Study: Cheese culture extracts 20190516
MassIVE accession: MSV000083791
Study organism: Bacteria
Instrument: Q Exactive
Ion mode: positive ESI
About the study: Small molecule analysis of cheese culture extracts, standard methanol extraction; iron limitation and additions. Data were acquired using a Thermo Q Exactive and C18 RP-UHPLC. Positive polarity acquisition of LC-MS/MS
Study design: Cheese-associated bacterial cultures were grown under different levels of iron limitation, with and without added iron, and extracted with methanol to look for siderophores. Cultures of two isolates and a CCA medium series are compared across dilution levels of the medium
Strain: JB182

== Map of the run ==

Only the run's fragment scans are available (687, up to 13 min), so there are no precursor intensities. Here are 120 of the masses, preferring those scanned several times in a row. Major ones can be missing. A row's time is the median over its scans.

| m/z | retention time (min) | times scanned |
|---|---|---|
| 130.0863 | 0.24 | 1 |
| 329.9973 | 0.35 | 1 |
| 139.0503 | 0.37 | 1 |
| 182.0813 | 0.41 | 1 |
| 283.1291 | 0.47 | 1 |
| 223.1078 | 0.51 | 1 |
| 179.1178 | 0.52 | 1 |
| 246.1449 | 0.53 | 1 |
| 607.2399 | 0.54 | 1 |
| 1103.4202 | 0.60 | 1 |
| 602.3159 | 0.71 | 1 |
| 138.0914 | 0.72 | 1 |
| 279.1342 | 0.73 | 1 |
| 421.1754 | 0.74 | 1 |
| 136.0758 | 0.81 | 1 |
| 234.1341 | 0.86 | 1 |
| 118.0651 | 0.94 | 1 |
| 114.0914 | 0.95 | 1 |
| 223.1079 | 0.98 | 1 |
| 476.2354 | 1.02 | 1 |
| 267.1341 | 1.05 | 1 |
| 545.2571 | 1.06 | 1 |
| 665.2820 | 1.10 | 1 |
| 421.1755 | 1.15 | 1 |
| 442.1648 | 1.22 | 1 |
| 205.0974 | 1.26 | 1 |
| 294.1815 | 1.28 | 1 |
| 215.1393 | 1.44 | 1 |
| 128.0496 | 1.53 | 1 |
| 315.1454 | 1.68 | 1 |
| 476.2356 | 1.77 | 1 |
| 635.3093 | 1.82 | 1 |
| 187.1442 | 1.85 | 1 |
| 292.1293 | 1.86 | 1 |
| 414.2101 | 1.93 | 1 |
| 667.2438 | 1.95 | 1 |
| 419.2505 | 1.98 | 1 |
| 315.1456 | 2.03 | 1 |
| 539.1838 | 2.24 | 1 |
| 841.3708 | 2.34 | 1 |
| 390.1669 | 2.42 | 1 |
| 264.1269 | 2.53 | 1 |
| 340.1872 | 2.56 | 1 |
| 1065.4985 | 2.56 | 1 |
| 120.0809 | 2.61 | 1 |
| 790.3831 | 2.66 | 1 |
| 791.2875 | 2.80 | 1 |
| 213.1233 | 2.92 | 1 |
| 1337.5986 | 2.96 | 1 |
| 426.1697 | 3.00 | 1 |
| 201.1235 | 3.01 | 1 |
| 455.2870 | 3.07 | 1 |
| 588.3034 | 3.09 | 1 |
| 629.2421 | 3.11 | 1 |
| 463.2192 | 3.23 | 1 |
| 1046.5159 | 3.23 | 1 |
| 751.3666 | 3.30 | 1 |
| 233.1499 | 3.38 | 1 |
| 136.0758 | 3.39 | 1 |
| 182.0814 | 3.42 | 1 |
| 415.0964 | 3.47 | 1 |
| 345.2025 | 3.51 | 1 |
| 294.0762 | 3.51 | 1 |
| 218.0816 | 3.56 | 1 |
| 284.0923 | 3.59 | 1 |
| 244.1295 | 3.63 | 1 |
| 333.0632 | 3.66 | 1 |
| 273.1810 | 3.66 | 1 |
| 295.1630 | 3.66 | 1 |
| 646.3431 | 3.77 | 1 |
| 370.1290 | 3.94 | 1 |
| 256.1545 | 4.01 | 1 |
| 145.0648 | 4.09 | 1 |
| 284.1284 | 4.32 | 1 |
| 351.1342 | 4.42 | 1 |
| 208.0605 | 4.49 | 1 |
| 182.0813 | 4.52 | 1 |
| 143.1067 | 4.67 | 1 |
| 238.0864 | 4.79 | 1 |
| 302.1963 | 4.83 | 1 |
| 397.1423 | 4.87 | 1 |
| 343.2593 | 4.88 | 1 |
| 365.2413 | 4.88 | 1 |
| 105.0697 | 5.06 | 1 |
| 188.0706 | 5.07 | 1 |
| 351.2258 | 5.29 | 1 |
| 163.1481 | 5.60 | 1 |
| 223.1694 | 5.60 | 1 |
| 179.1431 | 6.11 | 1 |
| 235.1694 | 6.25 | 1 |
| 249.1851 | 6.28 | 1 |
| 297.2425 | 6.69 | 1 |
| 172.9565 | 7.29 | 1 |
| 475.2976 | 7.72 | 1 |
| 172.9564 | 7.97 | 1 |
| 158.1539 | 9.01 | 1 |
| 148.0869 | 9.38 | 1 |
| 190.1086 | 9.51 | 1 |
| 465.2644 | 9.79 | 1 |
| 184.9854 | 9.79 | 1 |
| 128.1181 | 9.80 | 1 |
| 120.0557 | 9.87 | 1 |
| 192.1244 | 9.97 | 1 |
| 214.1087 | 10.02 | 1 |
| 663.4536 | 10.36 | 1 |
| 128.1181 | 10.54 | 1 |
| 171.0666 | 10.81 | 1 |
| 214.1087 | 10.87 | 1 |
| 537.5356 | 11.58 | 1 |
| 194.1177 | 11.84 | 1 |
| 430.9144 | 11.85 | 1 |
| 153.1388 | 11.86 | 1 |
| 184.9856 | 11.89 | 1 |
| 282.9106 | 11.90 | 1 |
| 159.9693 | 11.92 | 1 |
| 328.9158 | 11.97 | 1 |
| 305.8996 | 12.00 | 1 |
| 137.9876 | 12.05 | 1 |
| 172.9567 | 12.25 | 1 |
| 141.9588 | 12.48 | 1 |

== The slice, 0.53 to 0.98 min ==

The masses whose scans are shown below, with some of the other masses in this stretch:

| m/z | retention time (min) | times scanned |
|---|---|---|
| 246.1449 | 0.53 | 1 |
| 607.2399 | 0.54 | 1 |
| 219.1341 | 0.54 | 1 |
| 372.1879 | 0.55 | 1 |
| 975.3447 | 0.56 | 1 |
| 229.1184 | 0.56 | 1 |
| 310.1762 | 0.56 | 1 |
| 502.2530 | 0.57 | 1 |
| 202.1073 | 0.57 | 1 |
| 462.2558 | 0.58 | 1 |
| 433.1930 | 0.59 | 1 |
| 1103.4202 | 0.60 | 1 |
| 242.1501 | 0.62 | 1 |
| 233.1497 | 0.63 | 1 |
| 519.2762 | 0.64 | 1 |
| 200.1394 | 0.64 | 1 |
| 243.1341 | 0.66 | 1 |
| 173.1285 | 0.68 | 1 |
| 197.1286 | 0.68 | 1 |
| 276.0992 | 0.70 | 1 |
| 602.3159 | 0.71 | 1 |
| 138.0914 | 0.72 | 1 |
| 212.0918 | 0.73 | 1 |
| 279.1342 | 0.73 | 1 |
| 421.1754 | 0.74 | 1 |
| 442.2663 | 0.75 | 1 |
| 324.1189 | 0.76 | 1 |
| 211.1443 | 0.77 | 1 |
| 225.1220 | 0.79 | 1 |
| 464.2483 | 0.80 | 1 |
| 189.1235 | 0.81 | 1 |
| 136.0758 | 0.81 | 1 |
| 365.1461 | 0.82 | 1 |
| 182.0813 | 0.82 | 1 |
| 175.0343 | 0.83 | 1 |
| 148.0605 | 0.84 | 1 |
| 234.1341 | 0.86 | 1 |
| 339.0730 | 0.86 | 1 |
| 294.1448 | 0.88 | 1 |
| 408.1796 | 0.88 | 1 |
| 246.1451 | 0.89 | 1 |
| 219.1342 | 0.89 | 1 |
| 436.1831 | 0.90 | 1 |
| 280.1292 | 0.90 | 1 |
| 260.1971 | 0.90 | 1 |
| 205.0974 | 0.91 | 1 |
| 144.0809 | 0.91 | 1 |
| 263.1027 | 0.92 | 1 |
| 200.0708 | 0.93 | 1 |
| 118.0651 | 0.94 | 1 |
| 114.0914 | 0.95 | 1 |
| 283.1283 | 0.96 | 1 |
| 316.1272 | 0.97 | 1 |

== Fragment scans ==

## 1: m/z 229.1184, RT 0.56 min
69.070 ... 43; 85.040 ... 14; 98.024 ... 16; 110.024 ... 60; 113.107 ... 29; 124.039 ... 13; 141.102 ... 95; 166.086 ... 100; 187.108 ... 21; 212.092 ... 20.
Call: Composition C10H17N2O4+; not identified further. Likely class: Carboxylic acids and derivatives.
Annotated peaks:
- 69.070: C5H9+ loss of C5H8N2O4
- 85.040: C3H5N2O+ loss of C7H12O3
- 98.024: C4H4NO2+ loss of C6H13NO2
- 110.024: C5H4NO2+ loss of C5H13NO2
- 113.107: C6H13N2+ loss of C4H4O4
- 124.039: C6H6NO2+ loss of C4H11NO2
- 141.102: C7H13N2O+ loss of C3H4O3
- 166.086: C9H12NO2+ loss of CH5NO2
- 187.108: C8H15N2O3+ loss of C2H2O
- 212.092: C10H14NO4+ loss of NH3

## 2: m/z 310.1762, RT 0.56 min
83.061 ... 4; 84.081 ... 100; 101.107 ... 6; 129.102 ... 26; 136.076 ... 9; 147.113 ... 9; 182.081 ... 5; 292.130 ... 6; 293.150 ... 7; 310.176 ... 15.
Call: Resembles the [M+H]+ spectrum of Lysyl-serine (NCCCCC(N)C(=O)NC(CO)C(=O)O, m/z 234.1448); the precursor differs by +C6H4. Formula C15H23N3O4, [M+H]+. Treat the relationship as a lead only.
Annotated peaks:
- 84.081: C5H10N+
- 101.107: C5H13N2+
- 129.102: C6H13N2O+ loss of C9H11NO3
- 147.113: C6H15N2O2+ loss of C9H9NO2
- 293.150: C15H21N2O4+ loss of NH3
- 310.176: precursor

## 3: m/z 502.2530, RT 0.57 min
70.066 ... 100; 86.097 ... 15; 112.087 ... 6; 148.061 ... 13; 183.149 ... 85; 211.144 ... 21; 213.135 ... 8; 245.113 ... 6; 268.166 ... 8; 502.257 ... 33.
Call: C21H36N5O9+; most likely C21H35N5O9 as [M+H]+. No structure assigned. Likely class: Polypeptides.
Annotated peaks:
- 70.066: C4H8N+
- 86.097: C5H12N+
- 112.087: C5H10N3+
- 148.061: C5H10NO4+
- 183.149: C10H19N2O+
- 211.144: C11H19N2O2+
- 213.135: C9H17N4O2+
- 245.113: C10H17N2O5+
- 268.166: C13H22N3O3+
Structure candidates for C21H35N5O9 [M+H]+, most likely first:
- CCC(C)C(NC(=O)C1CCCN1)C(=O)NCC(=O)NC(CO)C(=O)NC(CCC(=O)O)C(=O)O (in silico) 0.07
- CC(C)CC(NC(=O)C1CCCN1)C(=O)NCC(=O)NC(CO)C(=O)NC(CCC(=O)O)C(=O)O (in silico) 0.03
- something else 0.90

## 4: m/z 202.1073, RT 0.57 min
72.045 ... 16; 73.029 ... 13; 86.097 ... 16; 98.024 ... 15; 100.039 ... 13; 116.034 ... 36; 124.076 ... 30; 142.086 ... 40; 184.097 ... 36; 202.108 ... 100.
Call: [M+H-H2O]+, C9H17NO5, CC(C)(CO)C(O)C(O)=NCCC(=O)O, pantothenic acid [level 2]. Belongs to Organic oxygen compounds > Organooxygen compounds.
Annotated peaks:
- 72.045: C3H6NO+ loss of C6H10O3
- 73.029: C3H5O2+ loss of C6H11NO2
- 86.097: C5H12N+ loss of C4H4O4
- 98.024: C4H4NO2+ loss of C5H12O2
- 100.039: C4H6NO2+ loss of C5H10O2
- 116.034: C4H6NO3+ loss of C5H10O
- 124.076: C7H10NO+ loss of C2H6O3
- 142.086: C7H12NO2+ loss of C2H4O2
- 184.097: C9H14NO3+ loss of H2O
- 202.108: precursor

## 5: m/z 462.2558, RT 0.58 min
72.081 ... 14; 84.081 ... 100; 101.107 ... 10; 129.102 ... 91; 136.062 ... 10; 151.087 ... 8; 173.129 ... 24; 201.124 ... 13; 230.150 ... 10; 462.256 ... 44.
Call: Ion formula probably C19H36N5O8+.
Annotated peaks:
- 72.081: C4H10N+
- 84.081: C5H10N+
- 101.107: C5H13N2+
- 129.102: C6H13N2O+
- 136.062: C5H6N5+
- 151.087: C8H11N2O+
- 173.129: C8H17N2O2+
- 201.124: C9H17N2O3+
- 230.150: C10H20N3O3+
- 462.256: precursor
Structure candidates for C19H35N5O8 [M+H]+, most likely first:
- CC(C)C(NC(=O)C(N)CO)C(=O)NC(CCCCN)C(=O)NC(CCC(=O)O)C(=O)O 0.11
- CC(C)C(NC(=O)C(NC(=O)C(N)CCCCN)C(C)O)C(=O)NC(CC(=O)O)C(=O)O (in silico) 0.04
- something else 0.85

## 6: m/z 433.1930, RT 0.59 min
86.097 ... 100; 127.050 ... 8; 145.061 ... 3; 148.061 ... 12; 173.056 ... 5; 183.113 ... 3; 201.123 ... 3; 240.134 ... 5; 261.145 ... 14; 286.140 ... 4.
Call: C17H29N4O9+; most likely C17H28N4O9 as [M+H]+. No structure assigned. Likely class: Polypeptides.
Annotated peaks:
- 86.097: C5H12N+
- 127.050: C5H7N2O2+
- 148.061: C5H10NO4+
- 173.056: C6H9N2O4+
- 240.134: C11H18N3O3+ loss of C6H11NO6
- 261.145: C11H21N2O5+ loss of C6H8N2O4
- 286.140: C12H20N3O5+ loss of C5H9NO4
Structure candidates for C17H28N4O9 [M+H]+, most likely first:
- CC(C)CC(NC(=O)C(CC(=O)O)NC(=O)CN)C(=O)NC(CCC(=O)O)C(=O)O (in silico) 0.19
- something else 0.81

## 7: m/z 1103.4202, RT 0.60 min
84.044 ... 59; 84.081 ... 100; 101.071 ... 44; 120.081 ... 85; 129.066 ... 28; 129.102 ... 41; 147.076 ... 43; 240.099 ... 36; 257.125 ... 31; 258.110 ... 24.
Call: Low-mass fragments fit 147.076 C5H11N2O3+, 129.102 C6H13N2O+, 129.066 C5H9N2O2+, 120.081 C8H10N+, 101.071 C4H9N2O+, 84.081 C5H10N+, 84.044 C4H6NO+. No formula scored well. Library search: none.

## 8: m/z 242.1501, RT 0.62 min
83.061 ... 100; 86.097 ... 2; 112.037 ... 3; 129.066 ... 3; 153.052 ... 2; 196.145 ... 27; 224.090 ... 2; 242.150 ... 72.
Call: C11H20N3O3+; most likely C11H19N3O3 as [M+H]+. No structure assigned. Likely class: Carboxylic acids and derivatives.
Annotated peaks:
- 83.061: C4H7N2+ loss of C7H13NO3
- 196.145: C10H18N3O+ loss of CH2O2
- 242.150: precursor
Structure candidates for C11H19N3O3 [M+H]+, most likely first:
- CC(C)CC(NC(=O)C1CCC(N)=N1)C(=O)O (in silico) 0.10
- CCC(C)C(NC(=O)C1CCC(N)=N1)C(=O)O (in silico) 0.09
- something else 0.81

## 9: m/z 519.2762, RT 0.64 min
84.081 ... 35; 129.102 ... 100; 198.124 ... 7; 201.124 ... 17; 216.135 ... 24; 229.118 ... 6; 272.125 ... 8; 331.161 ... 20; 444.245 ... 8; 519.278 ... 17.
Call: C21H39N6O9+; most likely C21H38N6O9 as [M+H]+. No structure assigned. Likely class: Polypeptides.
Annotated peaks:
- 84.081: C5H10N+
- 129.102: C6H13N2O+
- 198.124: C9H16N3O2+
- 201.124: C9H17N2O3+
- 216.135: C9H18N3O3+
- 229.118: C10H17N2O4+
- 272.125: C11H18N3O5+
- 331.161: C13H23N4O6+ loss of C8H16N2O3
- 444.245: C19H34N5O7+ loss of C2H5NO2
- 519.278: precursor

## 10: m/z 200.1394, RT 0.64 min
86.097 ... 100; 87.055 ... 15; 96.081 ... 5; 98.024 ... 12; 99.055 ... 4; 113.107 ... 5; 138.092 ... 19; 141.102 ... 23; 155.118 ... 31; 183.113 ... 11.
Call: Ion formula probably C9H18N3O2+. Likely class: Carboxylic acids and derivatives.
Annotated peaks:
- 86.097: C5H12N+ loss of C4H6N2O2
- 87.055: C3H7N2O+ loss of C6H11NO
- 96.081: C6H10N+ loss of C3H8N2O2
- 98.024: C4H4NO2+ loss of C5H14N2
- 99.055: C4H7N2O+ loss of C5H11NO
- 113.107: C6H13N2+ loss of C3H5NO2
- 138.092: C8H12NO+ loss of CH6N2O
- 141.102: C7H13N2O+ loss of C2H5NO
- 155.118: C8H15N2O+ loss of CH3NO
- 183.113: C9H15N2O2+ loss of NH3

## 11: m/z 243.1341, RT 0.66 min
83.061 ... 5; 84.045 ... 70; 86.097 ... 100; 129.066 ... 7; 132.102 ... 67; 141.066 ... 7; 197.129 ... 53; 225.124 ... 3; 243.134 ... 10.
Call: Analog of Pyroglutamylvaline (CC(C)C(NC(=O)C1CCC(=O)N1)C(=O)O); mass difference +14.0157, +CH2. Formula C11H18N2O4, [M+H]+. Reads as one more CH2 (methylated form or homolog). Treat the relationship as a lead only.
Annotated peaks:
- 84.045: C4H6NO+ loss of C7H13NO3
- 86.097: C5H12N+ loss of C6H7NO4
- 129.066: C5H9N2O2+ loss of C6H10O2
- 132.102: C6H14NO2+ loss of C5H5NO2
- 197.129: C10H17N2O2+ loss of CH2O2
- 225.124: C11H17N2O3+ loss of H2O
- 243.134: precursor

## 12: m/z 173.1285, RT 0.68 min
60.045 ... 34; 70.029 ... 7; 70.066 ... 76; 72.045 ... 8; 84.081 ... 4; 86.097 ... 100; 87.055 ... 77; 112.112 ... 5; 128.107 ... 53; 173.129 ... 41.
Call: Composition C8H17N2O2+; not identified further. Likely class: Carboxylic acids and derivatives.
Annotated peaks:
- 60.045: C2H6NO+ loss of C6H11NO
- 70.029: C3H4NO+ loss of C5H13NO
- 70.066: C4H8N+ loss of C4H9NO2
- 72.045: C3H6NO+ loss of C5H11NO
- 84.081: C5H10N+ loss of C3H7NO2
- 86.097: C5H12N+ loss of C3H5NO2
- 87.055: C3H7N2O+ loss of C5H10O
- 112.112: C7H14N+ loss of CH3NO2
- 128.107: C7H14NO+ loss of CH3NO
- 173.129: precursor

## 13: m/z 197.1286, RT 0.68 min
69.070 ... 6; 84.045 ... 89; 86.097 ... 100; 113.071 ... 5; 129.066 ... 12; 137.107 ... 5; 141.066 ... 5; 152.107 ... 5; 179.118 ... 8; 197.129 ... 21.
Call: Composition C10H17N2O2+; not identified further. Likely class: Carboxylic acids and derivatives.
Annotated peaks:
- 69.070: C5H9+ loss of C5H8N2O2
- 84.045: C4H6NO+ loss of C6H11NO
- 86.097: C5H12N+ loss of C5H5NO2
- 113.071: C5H9N2O+ loss of C5H8O
- 129.066: C5H9N2O2+ loss of C5H8
- 137.107: C8H13N2+ loss of C2H4O2
- 141.066: C6H9N2O2+ loss of C4H8
- 152.107: C9H14NO+ loss of CH3NO
- 179.118: C10H15N2O+ loss of H2O
- 197.129: precursor

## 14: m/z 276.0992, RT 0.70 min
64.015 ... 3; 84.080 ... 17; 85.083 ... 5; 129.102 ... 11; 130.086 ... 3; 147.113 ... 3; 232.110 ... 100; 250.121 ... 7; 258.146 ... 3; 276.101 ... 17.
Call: Neutral losses: CO2 to 232.110. Ranked ion formulas (unconfirmed): C11H19NO5P+ 0.14. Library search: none.

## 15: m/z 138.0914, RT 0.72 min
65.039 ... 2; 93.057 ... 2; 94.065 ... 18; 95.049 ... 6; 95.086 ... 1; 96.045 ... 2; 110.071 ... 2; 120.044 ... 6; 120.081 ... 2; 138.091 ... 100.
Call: Composition C8H12NO+; not identified further.
Annotated peaks:
- 65.039: C5H5+ loss of C3H7NO
- 93.057: C6H7N+•
- 94.065: C6H8N+ loss of C2H4O
- 95.049: C6H7O+ loss of C2H5N
- 95.086: C7H11+ loss of HNCO
- 96.045: C5H6NO+ loss of C3H6
- 120.081: C8H10N+ loss of H2O
- 138.091: precursor

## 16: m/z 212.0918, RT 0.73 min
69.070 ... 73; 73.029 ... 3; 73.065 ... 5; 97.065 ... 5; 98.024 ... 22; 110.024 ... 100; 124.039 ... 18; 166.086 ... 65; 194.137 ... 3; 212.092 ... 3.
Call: C10H14NO4+; most likely C10H13NO4 as [M+H]+. No structure assigned. Likely class: Carboxylic acids and derivatives.
Annotated peaks:
- 69.070: C5H9+ loss of C5H5NO4
- 73.065: C4H9O+ loss of C6H5NO3
- 97.065: C6H9O+ loss of C4H5NO3
- 98.024: C4H4NO2+ loss of C6H10O2
- 110.024: C5H4NO2+ loss of C5H10O2
- 124.039: C6H6NO2+ loss of C4H8O2
- 166.086: C9H12NO2+ loss of CH2O2
- 212.092: precursor
Structure candidates for C10H13NO4 [M+H]+, most likely first:
- 2-(2,5-dioxopyrrol-1-yl)-4-methylpentanoic acid, CC(C)CC(C(=O)O)N1C(=O)C=CC1=O 0.18
- 2-(2,5-dioxopyrrol-1-yl)-3-methylpentanoic acid, CCC(C)C(C(=O)O)N1C(=O)C=CC1=O 0.08
- something else 0.74

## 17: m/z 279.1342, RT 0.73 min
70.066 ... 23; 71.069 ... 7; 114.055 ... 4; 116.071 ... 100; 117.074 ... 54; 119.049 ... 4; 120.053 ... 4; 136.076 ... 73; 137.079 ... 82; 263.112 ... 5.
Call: [M+H]+ of C14H18N2O4; probably tyrosyl-proline, NC(Cc1ccc(O)cc1)C(=O)N1CCCC1C(=O)O or a near isomer. Likely class: Carboxylic acids and derivatives.
Annotated peaks:
- 70.066: C4H8N+
- 114.055: C5H8NO2+ loss of C9H11NO2
- 116.071: C5H10NO2+ loss of C9H9NO2
- 119.049: C8H7O+ loss of C6H12N2O3
- 136.076: C8H10NO+ loss of C6H9NO3

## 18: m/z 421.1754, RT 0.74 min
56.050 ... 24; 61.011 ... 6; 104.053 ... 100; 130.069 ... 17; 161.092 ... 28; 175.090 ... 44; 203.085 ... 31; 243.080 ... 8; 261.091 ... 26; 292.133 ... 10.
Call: C16H29N4O7S+; most likely C16H28N4O7S as [M+H]+. No structure assigned. Likely class: Carboxylic acids and derivatives.
Annotated peaks:
- 56.050: C3H6N+
- 61.011: C2H5S+
- 104.053: C4H10NS+
- 130.069: C6H12NS+
- 161.092: C6H13N2O3+
- 175.090: C7H15N2OS+
- 243.080: C10H15N2O3S+ loss of C6H14N2O4
- 261.091: C10H17N2O4S+ loss of C6H12N2O3
- 292.133: C11H22N3O4S+ loss of C5H7NO3
Structure candidates for C16H28N4O7S [M+H]+, most likely first:
- CSCCC(NC(=O)CCC(N)C(=O)O)C(=O)NC(C)C(=O)NC(C)C(=O)O (in silico) 0.21
- something else 0.79

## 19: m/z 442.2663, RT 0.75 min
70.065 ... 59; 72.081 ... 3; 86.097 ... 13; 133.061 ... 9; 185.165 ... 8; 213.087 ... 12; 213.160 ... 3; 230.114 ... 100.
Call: C20H36N5O6+; most likely C20H35N5O6 as [M+H]+. No structure assigned.
Annotated peaks:
- 70.065: C4H8N+
- 86.097: C5H12N+
- 133.061: C4H9N2O3+
- 185.165: C10H21N2O+
- 213.087: C9H13N2O4+
- 230.114: C9H16N3O4+
Structure candidates for C20H35N5O6 [M+H]+, most likely first:
- CC(C)CC(N)C(=O)NC(C(=O)N1CCCC1C(=O)NC(CC(N)=O)C(=O)O)C(C)C (in silico) 0.07
- CCC(C)C(N)C(=O)NC(C(=O)N1CCCC1C(=O)NC(CC(N)=O)C(=O)O)C(C)C (in silico) 0.04
- something else 0.89

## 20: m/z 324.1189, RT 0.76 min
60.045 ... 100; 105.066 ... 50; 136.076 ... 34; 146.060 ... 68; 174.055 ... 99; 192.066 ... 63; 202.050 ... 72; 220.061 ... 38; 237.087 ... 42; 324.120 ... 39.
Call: C14H18N3O6+; most likely C14H17N3O6 as [M+H]+. No structure assigned. Likely class: Carboxylic acids and derivatives.
Annotated peaks:
- 60.045: C2H6NO+
- 105.066: C3H9N2O2+
- 136.076: C8H10NO+ loss of C6H8N2O5
- 146.060: C9H8NO+ loss of C5H10N2O5
- 174.055: C10H8NO2+ loss of C4H10N2O4
- 192.066: C10H10NO3+ loss of C4H8N2O3
- 202.050: C11H8NO3+ loss of C3H10N2O3
- 220.061: C11H10NO4+ loss of C3H8N2O2
- 237.087: C11H13N2O4+ loss of C3H5NO2
- 324.120: precursor
Structure candidates for C14H17N3O6 [M+H]+, most likely first:
- NC(CO)C(=O)NC(CC(=O)c1ccccc1NC=O)C(=O)O (in silico) 0.16
- Nc1ccccc1C(=O)CC(NC(=O)C(N)CC(=O)O)C(=O)O (in silico) 0.03
- something else 0.81

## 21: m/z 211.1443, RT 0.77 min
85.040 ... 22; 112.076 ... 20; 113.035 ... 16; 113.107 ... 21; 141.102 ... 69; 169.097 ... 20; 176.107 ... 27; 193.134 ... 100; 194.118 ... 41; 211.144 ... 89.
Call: C11H19N2O2+; most likely C11H18N2O2 as [M+H]+. No structure assigned.
Annotated peaks:
- 85.040: C3H5N2O+ loss of C8H14O
- 112.076: C6H10NO+ loss of C5H9NO
- 113.035: C4H5N2O2+ loss of C7H14
- 113.107: C6H13N2+ loss of C5H6O2
- 141.102: C7H13N2O+ loss of C4H6O
- 169.097: C8H13N2O2+ loss of C3H6
- 176.107: C11H14NO+ loss of H2O + NH3
- 193.134: C11H17N2O+ loss of H2O
- 194.118: C11H16NO2+ loss of NH3
- 211.144: precursor

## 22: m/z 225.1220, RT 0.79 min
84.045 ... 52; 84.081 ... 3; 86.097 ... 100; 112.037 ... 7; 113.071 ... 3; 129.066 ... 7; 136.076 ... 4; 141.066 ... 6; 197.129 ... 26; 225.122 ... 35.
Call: Low-mass fragments fit 141.066 C6H9N2O2+, 129.066 C5H9N2O2+, 86.097 C5H12N+, 84.045 C4H6NO+. No formula scored well. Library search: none.

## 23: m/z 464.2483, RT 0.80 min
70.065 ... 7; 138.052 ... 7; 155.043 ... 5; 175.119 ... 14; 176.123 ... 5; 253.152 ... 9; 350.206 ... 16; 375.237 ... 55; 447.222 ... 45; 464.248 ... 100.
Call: Elutes with scan 19, and the two masses fit one molecule, C20H35N5O6, as [M+H]+ there and [M+Na]+ here. So this ion is probably C20H35N5NaO6+.
Annotated peaks:
- 70.065: C4H8N+
- 138.052: C5H9NNaO2+
- 155.043: C4H8N2NaO3+
- 175.119: C6H15N4O2+
- 253.152: C11H22N2NaO3+
- 350.206: C16H29N3NaO4+ loss of C4H6N2O2
- 375.237: C18H32N4NaO3+ loss of C2H3NO3
- 447.222: C20H32N4NaO6+ loss of NH3
- 464.248: precursor
Structure candidates for C20H35N5O6 [M+Na]+, most likely first:
- CC(C)CC(N)C(=O)NC(C(=O)N1CCCC1C(=O)NC(CC(N)=O)C(=O)O)C(C)C (in silico) 0.13
- CCC(C)C(N)C(=O)NC(C(=O)N1CCCC1C(=O)NC(CC(N)=O)C(=O)O)C(C)C (in silico) 0.03
- something else 0.84

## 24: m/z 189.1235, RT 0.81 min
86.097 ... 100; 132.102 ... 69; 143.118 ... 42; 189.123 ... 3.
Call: C8H17N2O3+; most likely C8H16N2O3 as [M+H]+. No structure assigned. Likely class: Carboxylic acids and derivatives.
Annotated peaks:
- 86.097: C5H12N+ loss of C3H5NO3
- 132.102: C6H14NO2+ loss of C2H3NO
- 143.118: C7H15N2O+ loss of CH2O2
- 189.123: precursor
Structure candidates for C8H16N2O3 [M+H]+, most likely first:
- Gly-Ile, CCC(C)C(NC(=O)CN)C(=O)O 0.16
- Gly-Leu, CC(C)CC(NC(=O)CN)C(=O)O 0.12
- something else 0.72

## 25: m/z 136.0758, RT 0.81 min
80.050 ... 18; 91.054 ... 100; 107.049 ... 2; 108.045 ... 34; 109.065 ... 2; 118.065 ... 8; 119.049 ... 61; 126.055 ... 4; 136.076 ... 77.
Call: Composition C8H10NO+; not identified further. Possibly formed in the source.
Annotated peaks:
- 80.050: C5H6N+ loss of C3H4O
- 91.054: C7H7+ loss of CH3NO
- 108.045: C6H6NO+ loss of C2H4
- 118.065: C8H8N+ loss of H2O
- 119.049: C8H7O+ loss of NH3
- 136.076: precursor

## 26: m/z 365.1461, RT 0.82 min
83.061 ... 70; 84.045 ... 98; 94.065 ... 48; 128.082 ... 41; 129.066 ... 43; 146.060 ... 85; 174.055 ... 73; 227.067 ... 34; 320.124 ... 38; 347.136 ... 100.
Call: C16H21N4O6+; most likely C16H20N4O6 as [M+H]+. No structure assigned. Likely class: Carboxylic acids and derivatives.
Annotated peaks:
- 83.061: C4H7N2+
- 84.045: C4H6NO+
- 94.065: C6H8N+
- 128.082: C5H10N3O+
- 129.066: C5H9N2O2+
- 146.060: C9H8NO+
- 174.055: C10H8NO2+ loss of C6H13N3O4
- 227.067: C9H11N2O5+ loss of C7H10N2O
- 320.124: C15H18N3O5+ loss of CH3NO
- 347.136: C16H19N4O5+ loss of H2O
Structure candidates for C16H20N4O6 [M+H]+, most likely first:
- NC(=O)CCC(N)C(=O)NC(CC(=O)c1ccccc1NC=O)C(=O)O (in silico) 0.10
- something else 0.90

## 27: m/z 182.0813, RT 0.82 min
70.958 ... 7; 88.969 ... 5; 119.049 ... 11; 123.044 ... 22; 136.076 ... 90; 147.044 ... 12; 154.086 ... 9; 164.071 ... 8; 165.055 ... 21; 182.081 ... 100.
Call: Level 2: Tyrosine | C9H11NO3 | [M+H]+ | NC(Cc1ccc(O)cc1)C(=O)O Regioisomers cannot be ruled out by MS2. Compound class: Organic acids and derivatives / Carboxylic acids and derivatives.
Annotated peaks:
- 119.049: C8H7O+ loss of CH5NO2
- 123.044: C7H7O2+ loss of C2H5NO
- 136.076: C8H10NO+ loss of CH2O2
- 147.044: C9H7O2+ loss of H2O + NH3
- 165.055: C9H9O3+ loss of NH3
- 182.081: precursor

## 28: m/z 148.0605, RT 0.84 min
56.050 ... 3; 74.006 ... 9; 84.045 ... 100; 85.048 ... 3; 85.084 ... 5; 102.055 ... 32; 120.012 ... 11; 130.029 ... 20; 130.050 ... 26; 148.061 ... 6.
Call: glutamic acid, C5H9NO4, [M+H]+, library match (level 2). SMILES NC(CCC(=O)O)C(=O)O Isomers are not excluded. Class: Carboxylic acids and derivatives.
Annotated peaks:
- 56.050: C3H6N+ loss of C2H4O4
- 84.045: C4H6NO+ loss of CH2O2 + H2O
- 102.055: C4H8NO2+ loss of CH2O2
- 130.050: C5H8NO3+ loss of H2O
- 148.061: precursor

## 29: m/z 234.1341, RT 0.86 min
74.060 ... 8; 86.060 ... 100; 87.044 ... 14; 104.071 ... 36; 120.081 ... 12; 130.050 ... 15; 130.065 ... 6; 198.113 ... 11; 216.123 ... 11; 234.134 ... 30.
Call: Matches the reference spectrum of Hopantenic acid. Formula C10H19NO5, ion [M+H]+, structure CC(C)(CO)C(O)C(=O)NCCCC(=O)O. A positional isomer or stereoisomer could give the same spectrum. Belongs to Carboxylic acids and derivatives.
Annotated peaks:
- 86.060: C4H8NO+ loss of C6H12O4
- 87.044: C4H7O2+ loss of C6H13NO3
- 104.071: C4H10NO2+ loss of C6H10O3
- 130.050: C5H8NO3+ loss of C5H12O2
- 198.113: C10H16NO3+ loss of 2 H2O
- 216.123: C10H18NO4+ loss of H2O
- 234.134: precursor

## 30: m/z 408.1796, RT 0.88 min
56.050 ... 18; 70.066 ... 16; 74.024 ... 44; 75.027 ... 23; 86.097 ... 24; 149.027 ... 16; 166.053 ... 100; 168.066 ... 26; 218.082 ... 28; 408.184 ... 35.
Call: Ion formula probably C16H30N3O7S+.
Annotated peaks:
- 56.050: C3H6N+
- 70.066: C4H8N+
- 74.024: C2H4NO2+
- 75.027: C3H7S+
- 86.097: C5H12N+
- 149.027: C5H9O3S+
- 166.053: C5H12NO3S+
- 168.066: C8H10NO3+
- 218.082: C12H12NO3+
- 408.184: precursor
Structure candidates for C16H29N3O7S [M+H]+, most likely first:
- CC(C)CC(NC(=O)C(NC=O)C(C)O)C(=O)NC(CCS(C)=O)C(=O)O (in silico) 0.06
- CCC(C)C(NC(=O)C(N)CCC(=O)O)C(=O)NC(CCS(C)=O)C(=O)O (in silico) 0.03
- CC(C)CC(N)C(=O)NC(CCC(=O)O)C(=O)NC(CCS(C)=O)C(=O)O (in silico) 0.03
- something else 0.88

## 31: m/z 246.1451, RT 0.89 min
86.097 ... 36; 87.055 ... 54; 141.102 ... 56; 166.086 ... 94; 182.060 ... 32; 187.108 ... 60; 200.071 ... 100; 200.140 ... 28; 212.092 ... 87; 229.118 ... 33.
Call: C10H20N3O4+; most likely C10H19N3O4 as [M+H]+. No structure assigned. Likely class: Carboxylic acids and derivatives.
Annotated peaks:
- 86.097: C5H12N+ loss of C5H8N2O4
- 87.055: C3H7N2O+ loss of C7H13NO3
- 141.102: C7H13N2O+ loss of C3H7NO3
- 166.086: C9H12NO2+
- 187.108: C8H15N2O3+ loss of C2H5NO
- 200.140: C9H18N3O2+ loss of CH2O2
- 229.118: C10H17N2O4+ loss of NH3
Structure candidates for C10H19N3O4 [M+H]+, most likely first:
- Asparaginyl-Isoleucine, CCC(C)C(NC(=O)C(N)CC(N)=O)C(=O)O 0.18
- Asn-Leu, CC(C)CC(NC(=O)C(N)CC(N)=O)C(=O)O 0.04
- something else 0.78

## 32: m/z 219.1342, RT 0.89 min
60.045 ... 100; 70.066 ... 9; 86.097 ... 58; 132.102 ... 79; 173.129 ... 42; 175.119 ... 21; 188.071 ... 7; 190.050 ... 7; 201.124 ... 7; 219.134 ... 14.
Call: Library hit: Serylleucine; C9H18N2O4; [M+H]+; CC(C)CC(NC(=O)C(N)CO)C(=O)O. Regioisomers cannot be ruled out by MS2. Belongs to Organic acids and derivatives / Carboxylic acids and derivatives.
Annotated peaks:
- 60.045: C2H6NO+ loss of C7H13NO3
- 70.066: C4H8N+ loss of C5H11NO4
- 86.097: C5H12N+ loss of C4H7NO4
- 132.102: C6H14NO2+ loss of C3H5NO2
- 173.129: C8H17N2O2+ loss of CH2O2
- 201.124: C9H17N2O3+ loss of H2O
- 219.134: precursor

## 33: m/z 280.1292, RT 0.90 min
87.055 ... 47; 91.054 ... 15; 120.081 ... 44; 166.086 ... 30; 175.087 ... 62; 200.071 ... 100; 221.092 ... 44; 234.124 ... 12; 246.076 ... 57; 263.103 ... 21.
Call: Level 2: asparaginyl-phenylalanine | C13H17N3O4 | [M+H]+ | NC(=O)CC(N)C(=O)NC(Cc1ccccc1)C(=O)O. Belongs to Carboxylic acids and derivatives.
Annotated peaks:
- 87.055: C3H7N2O+ loss of C10H11NO3
- 91.054: C7H7+ benzyl/tropylium
- 120.081: C8H10N+ phenylalanine immonium
- 166.086: C9H12NO2+ loss of C4H6N2O2
- 175.087: C10H11N2O+ loss of C3H7NO3
- 200.071: C12H10NO2+
- 221.092: C11H13N2O3+ loss of C2H5NO
- 234.124: C12H16N3O2+ loss of CH2O2
- 263.103: C13H15N2O4+ loss of NH3

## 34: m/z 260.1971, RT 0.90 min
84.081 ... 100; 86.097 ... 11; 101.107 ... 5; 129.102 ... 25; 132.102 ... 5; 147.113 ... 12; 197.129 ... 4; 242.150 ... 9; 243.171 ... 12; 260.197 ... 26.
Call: Neutral formula C12H25N3O3 ([M+H]+); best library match H-Lys-Leu-OH, SMILES CC(C)CC(NC(=O)C(N)CCCCN)C(=O)O. Could also be Lysyl-Isoleucine (CCC(C)C(NC(=O)C(N)CCCCN)C(=O)O). Belongs to Organic acids and derivatives / Carboxylic acids and derivatives.
Annotated peaks:
- 84.081: C5H10N+ loss of C7H16N2O3
- 86.097: C5H12N+ loss of C7H14N2O3
- 101.107: C5H13N2+ loss of C7H13NO3
- 129.102: C6H13N2O+ loss of C6H13NO2
- 132.102: C6H14NO2+ loss of C6H12N2O
- 147.113: C6H15N2O2+ loss of C6H11NO
- 243.171: C12H23N2O3+ loss of NH3
- 260.197: precursor

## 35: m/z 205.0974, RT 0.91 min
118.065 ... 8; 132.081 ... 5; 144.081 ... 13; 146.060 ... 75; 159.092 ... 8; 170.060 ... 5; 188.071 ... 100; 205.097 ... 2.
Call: Putatively Tryptophan (C11H12N2O2, [M+H]+): NC(Cc1c[nH]c2ccccc12)C(=O)O The isomer O=C(O)CNCc1c[nH]c2ccccc12 fits about as well. Class: Organoheterocyclic compounds > Indoles and derivatives.
Annotated peaks:
- 118.065: C8H8N+ loss of C3H5NO2
- 132.081: C9H10N+ loss of C2H3NO2
- 144.081: C10H10N+ loss of CH3NO2
- 146.060: C9H8NO+ loss of C2H5NO
- 159.092: C10H11N2+ loss of CH2O2
- 170.060: C11H8NO+ loss of H2O + NH3
- 188.071: C11H10NO2+ loss of NH3
- 205.097: precursor

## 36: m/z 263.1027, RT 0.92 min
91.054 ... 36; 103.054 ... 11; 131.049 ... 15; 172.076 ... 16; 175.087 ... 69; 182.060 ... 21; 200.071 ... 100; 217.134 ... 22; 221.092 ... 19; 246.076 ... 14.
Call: Elutes with scan 33, and together they fit one molecule, C13H17N3O4, as [M+H]+ there and [M+H-NH3]+ here. So this ion is probably C13H15N2O4+.
Annotated peaks:
- 91.054: C7H7+ loss of C6H8N2O4
- 103.054: C8H7+ loss of C5H8N2O4
- 131.049: C9H7O+ loss of C4H8N2O3
- 172.076: C11H10NO+ loss of C2H5NO3
- 175.087: C10H11N2O+ loss of C3H4O3
- 182.060: C12H8NO+
- 200.071: C12H10NO2+ loss of CH5NO2
- 221.092: C11H13N2O3+ loss of C2H2O
- 246.076: C13H12NO4+ loss of NH3

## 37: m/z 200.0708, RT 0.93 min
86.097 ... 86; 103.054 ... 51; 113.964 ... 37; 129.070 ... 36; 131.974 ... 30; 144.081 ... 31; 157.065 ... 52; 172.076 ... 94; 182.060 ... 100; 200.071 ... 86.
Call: Composition C12H10NO2+; not identified further.
Annotated peaks:
- 103.054: C8H7+ loss of C4H3NO2
- 129.070: C10H9+ loss of C2HNO2
- 144.081: C10H10N+ loss of C2O2
- 157.065: C11H9O+ loss of HNCO
- 172.076: C11H10NO+ loss of CO
- 182.060: C12H8NO+ loss of H2O
- 200.071: precursor
Structure candidates, most likely first:
- 1-(2-phenylethenyl)pyrrole-2,5-dione, O=C1C=CC(=O)N1C=Cc1ccccc1 as [M+H]+ 0.39
- 1-(2-hydroxy-2-phenylethyl)pyrrole-2,5-dione, O=C1C=CC(=O)N1CC(O)c1ccccc1 as [M+H-H2O]+ 0.14
- 1-(7-bicyclo[4.2.0]octa-1,3,5-trienyl)pyrrole-2,5-dione, O=C1C=CC(=O)N1C1Cc2ccccc21 as [M+H]+ 0.05
- something else 0.42

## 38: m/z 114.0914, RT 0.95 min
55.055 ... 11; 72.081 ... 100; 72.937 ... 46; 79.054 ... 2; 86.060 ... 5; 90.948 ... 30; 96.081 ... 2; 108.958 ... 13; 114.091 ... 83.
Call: Composition C6H12NO+; not identified further.
Annotated peaks:
- 55.055: C4H7+ loss of C2H5NO
- 72.081: C4H10N+ loss of C2H2O
- 86.060: C4H8NO+ loss of C2H4
- 114.091: precursor
Structure candidates for C6H11NO [M+H]+, most likely first:
- Caprolactam, OC1=NCCCCC1 0.17
- 3-iminohexan-2-one, CCCC(=N)C(C)=O 0.06
- something else 0.77

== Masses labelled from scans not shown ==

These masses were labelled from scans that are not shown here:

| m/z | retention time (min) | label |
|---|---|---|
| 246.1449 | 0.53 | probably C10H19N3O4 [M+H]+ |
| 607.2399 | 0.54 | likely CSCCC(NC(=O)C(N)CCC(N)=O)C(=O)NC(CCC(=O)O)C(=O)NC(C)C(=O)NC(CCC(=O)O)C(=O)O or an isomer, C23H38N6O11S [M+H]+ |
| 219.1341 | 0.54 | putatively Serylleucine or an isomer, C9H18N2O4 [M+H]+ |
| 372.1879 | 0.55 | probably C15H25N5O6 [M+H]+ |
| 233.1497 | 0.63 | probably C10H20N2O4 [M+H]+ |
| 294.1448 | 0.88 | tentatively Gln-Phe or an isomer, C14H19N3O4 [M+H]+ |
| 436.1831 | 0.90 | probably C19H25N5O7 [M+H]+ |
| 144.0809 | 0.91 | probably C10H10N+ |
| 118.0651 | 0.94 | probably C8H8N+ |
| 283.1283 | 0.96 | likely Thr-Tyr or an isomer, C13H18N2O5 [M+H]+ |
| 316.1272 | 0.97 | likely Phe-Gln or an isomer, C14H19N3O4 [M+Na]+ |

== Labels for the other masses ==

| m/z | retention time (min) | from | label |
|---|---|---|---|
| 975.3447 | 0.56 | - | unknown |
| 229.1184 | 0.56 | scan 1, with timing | probably [M+H-NH3]+ of the molecule that gives 246.1449 (C10H19N3O4) |
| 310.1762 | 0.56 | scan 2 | probably C15H23N3O4 [M+H]+ |
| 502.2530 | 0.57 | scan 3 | probably C21H35N5O9 [M+H]+ |
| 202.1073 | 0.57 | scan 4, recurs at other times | putatively pantothenic acid, C9H17NO5 [M+H-H2O]+ (perhaps background, or a peak's tail) |
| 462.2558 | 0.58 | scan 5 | tentatively C19H36N5O8+ |
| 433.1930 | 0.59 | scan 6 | probably C17H28N4O9 [M+H]+ |
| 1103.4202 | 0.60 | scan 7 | unknown |
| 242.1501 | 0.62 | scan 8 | probably C11H19N3O3 [M+H]+ |
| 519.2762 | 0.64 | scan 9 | probably C21H38N6O9 [M+H]+ |
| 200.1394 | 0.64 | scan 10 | tentatively C9H18N3O2+ |
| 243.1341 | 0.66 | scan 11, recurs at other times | probably C11H18N2O4 [M+H]+ (perhaps background, or a peak's tail) |
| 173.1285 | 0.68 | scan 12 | C8H17N2O2+ |
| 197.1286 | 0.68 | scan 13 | C10H17N2O2+ |
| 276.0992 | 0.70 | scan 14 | unknown |
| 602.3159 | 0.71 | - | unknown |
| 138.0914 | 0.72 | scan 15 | C8H12NO+ |
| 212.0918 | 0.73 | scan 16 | probably C10H13NO4 [M+H]+ |
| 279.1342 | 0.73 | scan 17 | likely tyrosyl-proline or an isomer, C14H18N2O4 [M+H]+ |
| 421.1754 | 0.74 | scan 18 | probably C16H28N4O7S [M+H]+ |
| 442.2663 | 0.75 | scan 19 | probably C20H35N5O6 [M+H]+ |
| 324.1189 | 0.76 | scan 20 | probably C14H17N3O6 [M+H]+ |
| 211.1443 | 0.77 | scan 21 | probably C11H18N2O2 [M+H]+ |
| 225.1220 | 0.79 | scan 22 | unknown |
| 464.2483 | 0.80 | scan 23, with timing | probably [M+Na]+ of the molecule that gives 442.2663 (C20H35N5O6) |
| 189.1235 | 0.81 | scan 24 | probably C8H16N2O3 [M+H]+ |
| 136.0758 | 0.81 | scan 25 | C8H10NO+ |
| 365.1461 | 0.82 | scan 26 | probably C16H20N4O6 [M+H]+ |
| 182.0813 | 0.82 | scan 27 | putatively Tyrosine, C9H11NO3 [M+H]+ |
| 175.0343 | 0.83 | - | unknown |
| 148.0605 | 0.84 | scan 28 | putatively glutamic acid, C5H9NO4 [M+H]+ |
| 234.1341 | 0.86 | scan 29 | putatively Hopantenic acid, C10H19NO5 [M+H]+ |
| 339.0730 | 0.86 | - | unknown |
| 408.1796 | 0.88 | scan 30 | tentatively C16H30N3O7S+ |
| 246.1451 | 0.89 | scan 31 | probably C10H19N3O4 [M+H]+ |
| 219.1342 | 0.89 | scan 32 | putatively Serylleucine or an isomer, C9H18N2O4 [M+H]+ |
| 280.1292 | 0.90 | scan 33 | putatively asparaginyl-phenylalanine, C13H17N3O4 [M+H]+ |
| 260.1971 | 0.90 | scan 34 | putatively H-Lys-Leu-OH or an isomer, C12H25N3O3 [M+H]+ |
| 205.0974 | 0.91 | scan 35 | putatively Tryptophan or an isomer, C11H12N2O2 [M+H]+ |
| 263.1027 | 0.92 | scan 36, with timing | probably [M+H-NH3]+ of the molecule that gives 280.1292 (putatively asparaginyl-phenylalanine) |
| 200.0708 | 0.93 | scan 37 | C12H10NO2+ |
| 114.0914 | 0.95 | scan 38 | C6H12NO+ |

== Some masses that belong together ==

- At 0.53 min, 2 masses probably come from one molecule, C10H19N3O4: 246.1449 [M+H]+ and 229.1184 [M+H-NH3]+.
- At 0.75 min, 2 masses probably come from one molecule, C20H35N5O6: 442.2663 [M+H]+ and 464.2483 [M+Na]+.
- At 0.90 min, 2 masses probably come from one molecule, putatively asparaginyl-phenylalanine (C13H17N3O4): 280.1292 [M+H]+ and 263.1027 [M+H-NH3]+.